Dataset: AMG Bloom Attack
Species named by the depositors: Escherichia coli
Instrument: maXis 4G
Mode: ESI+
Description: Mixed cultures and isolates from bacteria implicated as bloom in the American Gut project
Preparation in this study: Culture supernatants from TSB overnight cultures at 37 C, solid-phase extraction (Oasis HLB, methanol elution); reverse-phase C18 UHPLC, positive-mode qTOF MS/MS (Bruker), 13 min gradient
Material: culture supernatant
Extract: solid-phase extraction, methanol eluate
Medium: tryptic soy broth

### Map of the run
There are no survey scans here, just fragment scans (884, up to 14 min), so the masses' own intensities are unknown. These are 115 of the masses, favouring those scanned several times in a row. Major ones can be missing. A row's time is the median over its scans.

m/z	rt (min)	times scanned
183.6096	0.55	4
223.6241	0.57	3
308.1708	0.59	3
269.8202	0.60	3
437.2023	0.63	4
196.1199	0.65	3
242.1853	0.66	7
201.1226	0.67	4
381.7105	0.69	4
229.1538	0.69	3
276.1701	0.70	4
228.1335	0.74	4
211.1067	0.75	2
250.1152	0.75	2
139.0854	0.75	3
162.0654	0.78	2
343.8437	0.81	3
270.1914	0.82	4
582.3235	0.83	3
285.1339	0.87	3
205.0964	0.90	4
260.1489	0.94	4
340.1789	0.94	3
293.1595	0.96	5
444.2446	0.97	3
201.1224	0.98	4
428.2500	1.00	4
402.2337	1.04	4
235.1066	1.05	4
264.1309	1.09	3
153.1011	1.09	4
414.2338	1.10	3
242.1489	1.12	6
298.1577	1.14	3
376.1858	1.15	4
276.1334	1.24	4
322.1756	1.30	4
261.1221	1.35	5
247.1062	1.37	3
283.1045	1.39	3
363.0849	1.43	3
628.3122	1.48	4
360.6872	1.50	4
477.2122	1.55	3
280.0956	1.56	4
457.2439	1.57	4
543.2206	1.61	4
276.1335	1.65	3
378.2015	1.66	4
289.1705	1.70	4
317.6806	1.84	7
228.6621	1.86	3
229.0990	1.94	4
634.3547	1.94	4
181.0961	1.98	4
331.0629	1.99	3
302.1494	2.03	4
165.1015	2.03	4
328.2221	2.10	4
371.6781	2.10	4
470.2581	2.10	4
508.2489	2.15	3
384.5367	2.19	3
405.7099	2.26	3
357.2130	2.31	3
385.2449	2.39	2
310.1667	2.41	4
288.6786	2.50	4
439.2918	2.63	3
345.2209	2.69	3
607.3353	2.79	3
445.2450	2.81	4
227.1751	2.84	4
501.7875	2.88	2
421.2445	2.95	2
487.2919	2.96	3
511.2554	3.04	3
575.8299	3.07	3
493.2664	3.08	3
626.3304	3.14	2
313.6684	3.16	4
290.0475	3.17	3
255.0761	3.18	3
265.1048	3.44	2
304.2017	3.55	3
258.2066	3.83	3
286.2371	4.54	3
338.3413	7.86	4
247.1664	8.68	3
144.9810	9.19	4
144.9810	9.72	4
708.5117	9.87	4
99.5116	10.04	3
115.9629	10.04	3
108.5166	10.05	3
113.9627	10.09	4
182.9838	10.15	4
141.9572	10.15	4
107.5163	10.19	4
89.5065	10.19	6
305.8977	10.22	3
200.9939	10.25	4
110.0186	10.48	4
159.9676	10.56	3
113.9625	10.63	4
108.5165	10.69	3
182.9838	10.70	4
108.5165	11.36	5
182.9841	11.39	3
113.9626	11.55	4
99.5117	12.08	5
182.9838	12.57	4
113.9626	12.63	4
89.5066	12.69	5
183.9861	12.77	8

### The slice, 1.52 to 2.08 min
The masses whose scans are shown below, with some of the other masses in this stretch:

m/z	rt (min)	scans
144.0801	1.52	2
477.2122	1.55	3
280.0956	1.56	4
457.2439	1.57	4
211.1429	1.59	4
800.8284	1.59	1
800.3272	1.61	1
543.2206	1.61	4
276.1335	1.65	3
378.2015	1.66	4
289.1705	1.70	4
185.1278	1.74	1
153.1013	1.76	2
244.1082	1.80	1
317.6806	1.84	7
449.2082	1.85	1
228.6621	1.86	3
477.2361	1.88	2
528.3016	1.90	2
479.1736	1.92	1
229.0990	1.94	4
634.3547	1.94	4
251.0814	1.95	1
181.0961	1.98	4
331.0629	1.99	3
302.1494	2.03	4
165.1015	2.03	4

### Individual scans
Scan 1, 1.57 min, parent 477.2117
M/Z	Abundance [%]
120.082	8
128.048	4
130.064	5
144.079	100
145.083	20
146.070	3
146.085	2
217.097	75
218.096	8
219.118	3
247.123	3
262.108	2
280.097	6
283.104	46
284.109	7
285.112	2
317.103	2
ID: Ion formula probably C26H29N4O5+.
Annotated peaks: 280.097 = C17H14NO3+; 218.096 = C16H12N+; 217.097 = C12H13N2O2+; 144.079 = C10H10N+; 130.064 = C9H8N+; 120.082 = C8H10N+

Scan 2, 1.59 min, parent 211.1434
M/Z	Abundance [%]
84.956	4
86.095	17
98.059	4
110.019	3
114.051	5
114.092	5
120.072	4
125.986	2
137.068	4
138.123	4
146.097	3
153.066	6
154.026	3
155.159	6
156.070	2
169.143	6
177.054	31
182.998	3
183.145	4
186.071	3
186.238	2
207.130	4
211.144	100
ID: Composition C11H19N2O2+; not identified further. This scan alone may not settle the call.

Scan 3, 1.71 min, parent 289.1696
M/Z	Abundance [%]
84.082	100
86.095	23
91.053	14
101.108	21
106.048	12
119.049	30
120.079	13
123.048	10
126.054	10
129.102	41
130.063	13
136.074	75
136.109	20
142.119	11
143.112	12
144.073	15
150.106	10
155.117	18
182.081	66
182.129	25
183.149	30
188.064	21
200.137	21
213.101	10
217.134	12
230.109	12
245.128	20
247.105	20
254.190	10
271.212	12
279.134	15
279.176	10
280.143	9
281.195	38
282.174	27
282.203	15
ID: Neutral losses: C6H10O4 to 143.112. Fragments with one fitting formula: 106.048 C3H8NO3+, 101.108 C5H13N2+, 86.095 C5H12N+, 84.082 C5H10N+. Often a marker: 86.095 (leucine or isoleucine immonium), 84.082 (lysine or pipecolate immonium); isomers are possible.

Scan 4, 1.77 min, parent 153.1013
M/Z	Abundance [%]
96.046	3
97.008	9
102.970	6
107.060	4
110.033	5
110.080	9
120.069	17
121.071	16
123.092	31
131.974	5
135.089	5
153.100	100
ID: C8H13N2O+; most likely C8H12N2O as [M+H]+. No structure assigned.

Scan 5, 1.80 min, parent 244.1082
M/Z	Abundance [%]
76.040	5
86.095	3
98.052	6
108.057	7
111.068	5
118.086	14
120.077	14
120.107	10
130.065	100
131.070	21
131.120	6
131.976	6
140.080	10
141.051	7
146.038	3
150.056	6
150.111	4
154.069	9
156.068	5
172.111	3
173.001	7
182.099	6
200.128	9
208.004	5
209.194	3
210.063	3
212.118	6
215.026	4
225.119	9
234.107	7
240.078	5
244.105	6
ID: Ion formula probably C13H14N3O2+.
Annotated peaks: 244.105 = precursor; 150.056 = C8H8NO2+; 140.080 = C6H10N3O+; 130.065 = C9H8N+; 76.040 = C2H6NO2+

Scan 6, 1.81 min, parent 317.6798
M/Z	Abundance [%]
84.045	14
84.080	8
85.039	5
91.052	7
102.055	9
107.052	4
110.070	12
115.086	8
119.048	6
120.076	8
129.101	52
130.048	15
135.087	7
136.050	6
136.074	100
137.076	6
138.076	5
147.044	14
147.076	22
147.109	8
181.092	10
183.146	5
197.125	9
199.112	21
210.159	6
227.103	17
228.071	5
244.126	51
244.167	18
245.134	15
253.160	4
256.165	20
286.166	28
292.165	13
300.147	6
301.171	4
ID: Fragments with one fitting formula: 115.086 C5H11N2O+, 102.055 C4H8NO2+, 84.080 C5H10N+, 84.045 C4H6NO+.

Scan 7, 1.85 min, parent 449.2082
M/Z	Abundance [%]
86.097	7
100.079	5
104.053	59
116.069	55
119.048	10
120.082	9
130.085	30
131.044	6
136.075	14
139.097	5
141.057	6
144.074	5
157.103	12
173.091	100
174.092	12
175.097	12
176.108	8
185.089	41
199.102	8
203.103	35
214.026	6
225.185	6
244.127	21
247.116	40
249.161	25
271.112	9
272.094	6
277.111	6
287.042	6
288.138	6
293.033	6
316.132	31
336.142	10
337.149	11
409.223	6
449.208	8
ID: C18H33N4O7S+; most likely C18H32N4O7S as [M+H]+. No structure assigned. This scan alone may not settle the call.
Annotated peaks: 449.208 = precursor; 337.149 = C15H21N4O5+; 336.142 = C17H22NO6+; 316.132 = C13H22N3O4S+; 288.138 = C12H22N3O3S+; 272.094 = C12H18NO4S+; 244.127 = C10H18N3O4+; 225.185 = C14H25O2+; 203.103 = C8H15N2O4+; 173.091 = C7H13N2O3+; 157.103 = C9H17S+; 139.097 = C6H11N4+; 136.075 = C8H10NO+; 131.044 = C4H7N2O3+; 120.082 = C8H10N+; 104.053 = C4H10NS+; 86.097 = C5H12N+
Chance of each structure for C18H32N4O7S [M+H]+: CSCCC(NC(=O)C(NC(=O)C(N)C(C)O)C(C)O)C(=O)N1CCCC1C(=O)O, p=0.21; other, p=0.79

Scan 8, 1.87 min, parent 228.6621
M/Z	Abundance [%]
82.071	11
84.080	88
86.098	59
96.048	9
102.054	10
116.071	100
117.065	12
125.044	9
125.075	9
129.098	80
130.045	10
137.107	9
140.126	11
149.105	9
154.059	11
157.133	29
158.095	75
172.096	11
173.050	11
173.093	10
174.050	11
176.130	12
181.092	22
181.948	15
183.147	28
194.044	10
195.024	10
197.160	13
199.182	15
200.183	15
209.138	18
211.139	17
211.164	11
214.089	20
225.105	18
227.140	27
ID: Unknown.

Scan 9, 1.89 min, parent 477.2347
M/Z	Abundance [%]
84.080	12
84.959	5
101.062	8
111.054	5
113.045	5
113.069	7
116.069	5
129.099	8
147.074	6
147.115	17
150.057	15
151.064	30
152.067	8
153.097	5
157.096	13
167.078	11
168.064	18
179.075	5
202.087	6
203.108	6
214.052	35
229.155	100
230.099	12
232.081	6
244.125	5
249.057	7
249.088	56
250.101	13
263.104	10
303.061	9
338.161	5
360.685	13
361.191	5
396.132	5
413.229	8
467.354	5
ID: C20H37N4O7S+; most likely C20H36N4O7S as [M+H]+. No structure assigned. Likely class: Polypeptides. This scan alone may not settle the call.
Annotated peaks: 361.191 = C15H29N4O4S+; 303.061 = C11H15N2O6S+; 263.104 = C10H19N2O4S+; 249.057 = C13H13O3S+; 232.081 = C9H14NO6+; 229.155 = C11H21N2O3+; 214.052 = C9H12NO3S+; 157.096 = C7H13N2O2+; 111.054 = C5H7N2O+; 84.080 = C5H10N+
Chance of each structure for C20H36N4O7S [M+H]+: CCC(C)C(NC(=O)C1CCCN1C(=O)C(CCS(C)=O)NC(=O)C(N)C(C)O)C(=O)O (in silico), p=0.07; CC(C)CC(NC(=O)C1CCCN1C(=O)C(CCS(C)=O)NC(=O)C(N)C(C)O)C(=O)O (in silico), p=0.03; other, p=0.90

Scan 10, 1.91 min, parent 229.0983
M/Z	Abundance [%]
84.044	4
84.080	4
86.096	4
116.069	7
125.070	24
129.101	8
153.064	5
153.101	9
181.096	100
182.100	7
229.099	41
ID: [M+H]+ of C10H16N2O2S; a weak lead is cyclo(methionylpropyl), CSCCC1NC(=O)C2CCCN2C1=O or something close to it.
Annotated peaks: 229.099 = precursor; 181.096 = C9H13N2O2+; 153.101 = C8H13N2O+; 153.064 = C7H9N2O2+; 129.101 = C6H13N2O+; 125.070 = C6H9N2O+; 116.069 = C5H10NO2+; 86.096 = C5H12N+

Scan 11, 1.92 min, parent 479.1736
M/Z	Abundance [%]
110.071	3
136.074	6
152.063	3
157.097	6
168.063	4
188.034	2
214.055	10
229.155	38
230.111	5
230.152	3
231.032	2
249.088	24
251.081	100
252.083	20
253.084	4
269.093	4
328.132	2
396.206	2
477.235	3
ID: Appears at about the same time as scan 10, and the two masses fit one molecule, C10H16N2O2S, as [M+H]+ there and [2M+Na]+ here. [2M+Na]+ of C10H16N2O2S; a weak lead is cyclo(methionylpropyl), CSCCC1NC(=O)C2CCCN2C1=O or something close to it. This ion alone may not settle the call.
Annotated peaks: 230.111 = C7H17N3NaO4+; 157.097 = C7H13N2O2+

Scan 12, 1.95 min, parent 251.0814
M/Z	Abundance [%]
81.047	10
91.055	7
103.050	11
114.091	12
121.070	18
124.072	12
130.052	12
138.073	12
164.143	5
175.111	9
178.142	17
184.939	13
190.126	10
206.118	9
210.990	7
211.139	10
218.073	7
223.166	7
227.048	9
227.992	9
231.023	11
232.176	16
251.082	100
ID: Appears at about the same time as scan 10, and together they fit one molecule, C10H16N2O2S, as [M+H]+ there and [M+Na]+ here. So this ion is probably C10H16N2NaO2S+.

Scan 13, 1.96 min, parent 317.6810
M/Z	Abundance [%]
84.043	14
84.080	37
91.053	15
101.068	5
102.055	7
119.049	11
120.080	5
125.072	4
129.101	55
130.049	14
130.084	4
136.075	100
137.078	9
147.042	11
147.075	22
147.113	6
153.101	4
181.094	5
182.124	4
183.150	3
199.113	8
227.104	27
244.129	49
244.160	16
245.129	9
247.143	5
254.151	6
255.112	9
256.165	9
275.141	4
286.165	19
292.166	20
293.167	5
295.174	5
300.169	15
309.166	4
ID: Fragments with one fitting formula: 102.055 C4H8NO2+, 84.080 C5H10N+. Often a marker: 84.080 (lysine or pipecolate immonium); isomers are possible.

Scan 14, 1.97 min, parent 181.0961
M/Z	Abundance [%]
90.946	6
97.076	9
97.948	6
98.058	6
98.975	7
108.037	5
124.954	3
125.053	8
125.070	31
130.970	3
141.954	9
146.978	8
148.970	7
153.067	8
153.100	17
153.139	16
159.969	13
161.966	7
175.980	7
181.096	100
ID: Composition C9H13N2O2+; not identified further. This scan alone may not settle the call.

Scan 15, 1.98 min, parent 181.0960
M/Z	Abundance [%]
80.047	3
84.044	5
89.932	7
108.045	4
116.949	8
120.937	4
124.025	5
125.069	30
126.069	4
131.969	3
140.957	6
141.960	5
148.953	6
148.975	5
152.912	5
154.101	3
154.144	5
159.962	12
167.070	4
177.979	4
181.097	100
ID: Composition C9H13N2O2+; not identified further. This scan alone may not settle the call.

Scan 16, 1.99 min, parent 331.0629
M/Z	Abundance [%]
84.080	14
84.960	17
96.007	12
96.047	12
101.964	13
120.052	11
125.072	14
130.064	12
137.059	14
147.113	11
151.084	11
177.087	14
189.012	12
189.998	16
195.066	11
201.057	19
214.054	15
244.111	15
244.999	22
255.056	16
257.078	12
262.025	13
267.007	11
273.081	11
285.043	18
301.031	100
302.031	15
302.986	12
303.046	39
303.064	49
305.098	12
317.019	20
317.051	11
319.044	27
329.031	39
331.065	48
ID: Fragments with one fitting formula: 125.072 C6H9N2O+, 84.080 C5H10N+.

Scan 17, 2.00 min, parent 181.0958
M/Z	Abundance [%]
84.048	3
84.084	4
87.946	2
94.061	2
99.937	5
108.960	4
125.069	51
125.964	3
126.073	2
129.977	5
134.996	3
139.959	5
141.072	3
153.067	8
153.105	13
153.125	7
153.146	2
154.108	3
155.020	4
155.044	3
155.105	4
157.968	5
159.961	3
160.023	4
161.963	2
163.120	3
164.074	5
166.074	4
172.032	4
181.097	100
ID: Composition C9H13N2O2+; not identified further. This scan alone may not settle the call.

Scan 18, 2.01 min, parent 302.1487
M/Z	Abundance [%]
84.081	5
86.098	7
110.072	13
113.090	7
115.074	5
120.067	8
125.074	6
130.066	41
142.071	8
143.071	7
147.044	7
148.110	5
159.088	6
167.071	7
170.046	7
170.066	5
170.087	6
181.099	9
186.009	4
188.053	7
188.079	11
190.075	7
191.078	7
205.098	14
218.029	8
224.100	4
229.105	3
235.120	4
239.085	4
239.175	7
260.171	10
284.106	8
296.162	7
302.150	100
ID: C16H20N3O3+; most likely C16H19N3O3 as [M+H]+. No structure assigned. This scan alone may not settle the call.
Annotated peaks: 302.150 = precursor; 224.100 = C10H14N3O3+; 205.098 = C11H13N2O2+; 167.071 = C9H11O3+; 147.044 = C9H7O2+; 143.071 = C7H11O3+; 130.066 = C9H8N+; 120.067 = C4H10NO3+; 115.074 = C6H11O2+; 110.072 = C5H8N3+; 84.081 = C5H10N+
Chance of each structure for C16H19N3O3 [M+H]+: prolyltryptophan, O=C(O)C(Cc1c[nH]c2ccccc12)NC(=O)C1CCCN1, p=0.27; other, p=0.73

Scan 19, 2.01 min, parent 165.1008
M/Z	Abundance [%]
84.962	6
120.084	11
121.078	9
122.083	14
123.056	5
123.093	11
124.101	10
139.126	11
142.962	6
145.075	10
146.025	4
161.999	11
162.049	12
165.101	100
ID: Ion formula probably C9H13N2O+. This scan alone may not settle the call.

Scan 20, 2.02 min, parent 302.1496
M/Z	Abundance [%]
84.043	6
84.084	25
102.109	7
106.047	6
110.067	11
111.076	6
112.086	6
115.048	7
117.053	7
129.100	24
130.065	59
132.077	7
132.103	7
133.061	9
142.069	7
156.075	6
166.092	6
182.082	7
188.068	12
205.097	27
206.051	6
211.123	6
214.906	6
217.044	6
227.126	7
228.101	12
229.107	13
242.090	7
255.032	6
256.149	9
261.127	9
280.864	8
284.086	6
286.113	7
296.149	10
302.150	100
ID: C16H20N3O3+; most likely C16H19N3O3 as [M+H]+. No structure assigned. This scan alone may not settle the call.
Annotated peaks: 302.150 = precursor; 242.090 = C13H12N3O2+; 228.101 = C14H14NO2+; 211.123 = C14H15N2+; 205.097 = C11H13N2O2+; 188.068 = C11H10NO2+; 182.082 = C9H12NO3+; 156.075 = C6H10N3O2+; 133.061 = C4H9N2O3+; 132.103 = C6H14NO2+; 132.077 = C4H10N3O2+; 130.065 = C9H8N+; 115.048 = C4H7N2O2+; 112.086 = C5H10N3+; 84.043 = C4H6NO+
Chance of each structure for C16H19N3O3 [M+H]+: prolyltryptophan, O=C(O)C(Cc1c[nH]c2ccccc12)NC(=O)C1CCCN1, p=0.14; other, p=0.86

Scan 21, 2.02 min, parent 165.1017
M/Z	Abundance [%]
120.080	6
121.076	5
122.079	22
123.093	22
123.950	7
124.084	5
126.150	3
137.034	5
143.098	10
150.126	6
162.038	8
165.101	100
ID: Composition C9H13N2O+; not identified further. This scan alone may not settle the call.

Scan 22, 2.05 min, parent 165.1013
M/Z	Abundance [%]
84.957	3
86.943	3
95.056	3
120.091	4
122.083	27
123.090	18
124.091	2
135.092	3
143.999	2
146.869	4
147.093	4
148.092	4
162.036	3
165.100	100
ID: C9H13N2O+; most likely C9H12N2O as [M+H]+. No structure assigned. Likely class: Diazines. This scan alone may not settle the call.
Annotated peaks: 165.100 = precursor; 147.093 = C9H11N2+; 135.092 = C8H11N2+; 123.090 = C7H11N2+

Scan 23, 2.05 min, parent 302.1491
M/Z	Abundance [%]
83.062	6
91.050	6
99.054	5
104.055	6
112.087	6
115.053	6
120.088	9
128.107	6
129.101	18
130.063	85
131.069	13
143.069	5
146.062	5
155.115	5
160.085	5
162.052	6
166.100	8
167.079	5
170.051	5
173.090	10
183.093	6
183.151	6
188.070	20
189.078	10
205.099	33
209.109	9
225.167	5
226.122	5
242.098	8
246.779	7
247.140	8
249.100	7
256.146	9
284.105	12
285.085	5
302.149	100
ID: C16H20N3O3+; most likely C16H19N3O3 as [M+H]+. No structure assigned. This scan alone may not settle the call.
Annotated peaks: 302.149 = precursor; 256.146 = C15H18N3O+; 249.100 = C16H13N2O+; 226.122 = C15H16NO+; 209.109 = C14H13N2+; 188.070 = C11H10NO2+; 183.093 = C12H11N2+; 160.085 = C9H10N3+; 143.069 = C7H11O3+; 130.063 = C9H8N+; 129.101 = C6H13N2O+; 128.107 = C7H14NO+; 115.053 = C9H7+; 112.087 = C5H10N3+; 99.054 = C4H7N2O+; 91.050 = C2H7N2O2+
Chance of each structure for C16H19N3O3 [M+H]+: prolyltryptophan, O=C(O)C(Cc1c[nH]c2ccccc12)NC(=O)C1CCCN1, p=0.23; other, p=0.77

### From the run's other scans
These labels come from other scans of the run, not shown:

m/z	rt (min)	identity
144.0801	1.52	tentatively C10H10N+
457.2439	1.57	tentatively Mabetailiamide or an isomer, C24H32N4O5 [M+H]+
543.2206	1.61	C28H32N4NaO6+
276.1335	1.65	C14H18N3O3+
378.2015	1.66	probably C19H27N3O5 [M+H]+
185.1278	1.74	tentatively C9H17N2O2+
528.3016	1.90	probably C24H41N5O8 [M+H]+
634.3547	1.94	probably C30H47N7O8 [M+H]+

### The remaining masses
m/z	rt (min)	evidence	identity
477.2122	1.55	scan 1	tentatively C26H29N4O5+
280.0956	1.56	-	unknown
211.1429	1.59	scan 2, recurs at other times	probably C11H19N2O2+ (perhaps background, or a peak's tail)
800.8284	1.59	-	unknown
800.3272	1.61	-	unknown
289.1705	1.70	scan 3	unknown
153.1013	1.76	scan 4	probably C8H12N2O [M+H]+
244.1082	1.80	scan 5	tentatively C13H14N3O2+
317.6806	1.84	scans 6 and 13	unknown
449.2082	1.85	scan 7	probably C18H32N4O7S [M+H]+
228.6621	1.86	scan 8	unknown
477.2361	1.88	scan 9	probably C20H36N4O7S [M+H]+
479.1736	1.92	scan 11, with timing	probably [2M+Na]+ of the molecule that gives 229.0990 (tentatively cyclo(methionylpropyl) or an isomer)
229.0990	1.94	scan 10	tentatively cyclo(methionylpropyl) or an isomer, C10H16N2O2S [M+H]+
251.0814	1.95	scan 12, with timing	probably [M+Na]+ of the molecule that gives 229.0990 (tentatively cyclo(methionylpropyl) or an isomer)
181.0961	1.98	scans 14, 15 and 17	probably C9H13N2O2+
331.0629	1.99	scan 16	unknown
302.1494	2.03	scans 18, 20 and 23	probably C16H19N3O3 [M+H]+
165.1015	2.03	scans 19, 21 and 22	probably C9H12N2O [M+H]+

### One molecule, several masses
- At 1.94 min, 3 masses probably come from one molecule, tentatively cyclo(methionylpropyl) or an isomer (C10H16N2O2S): 229.0990 [M+H]+, 251.0814 [M+Na]+ and 479.1736 [2M+Na]+.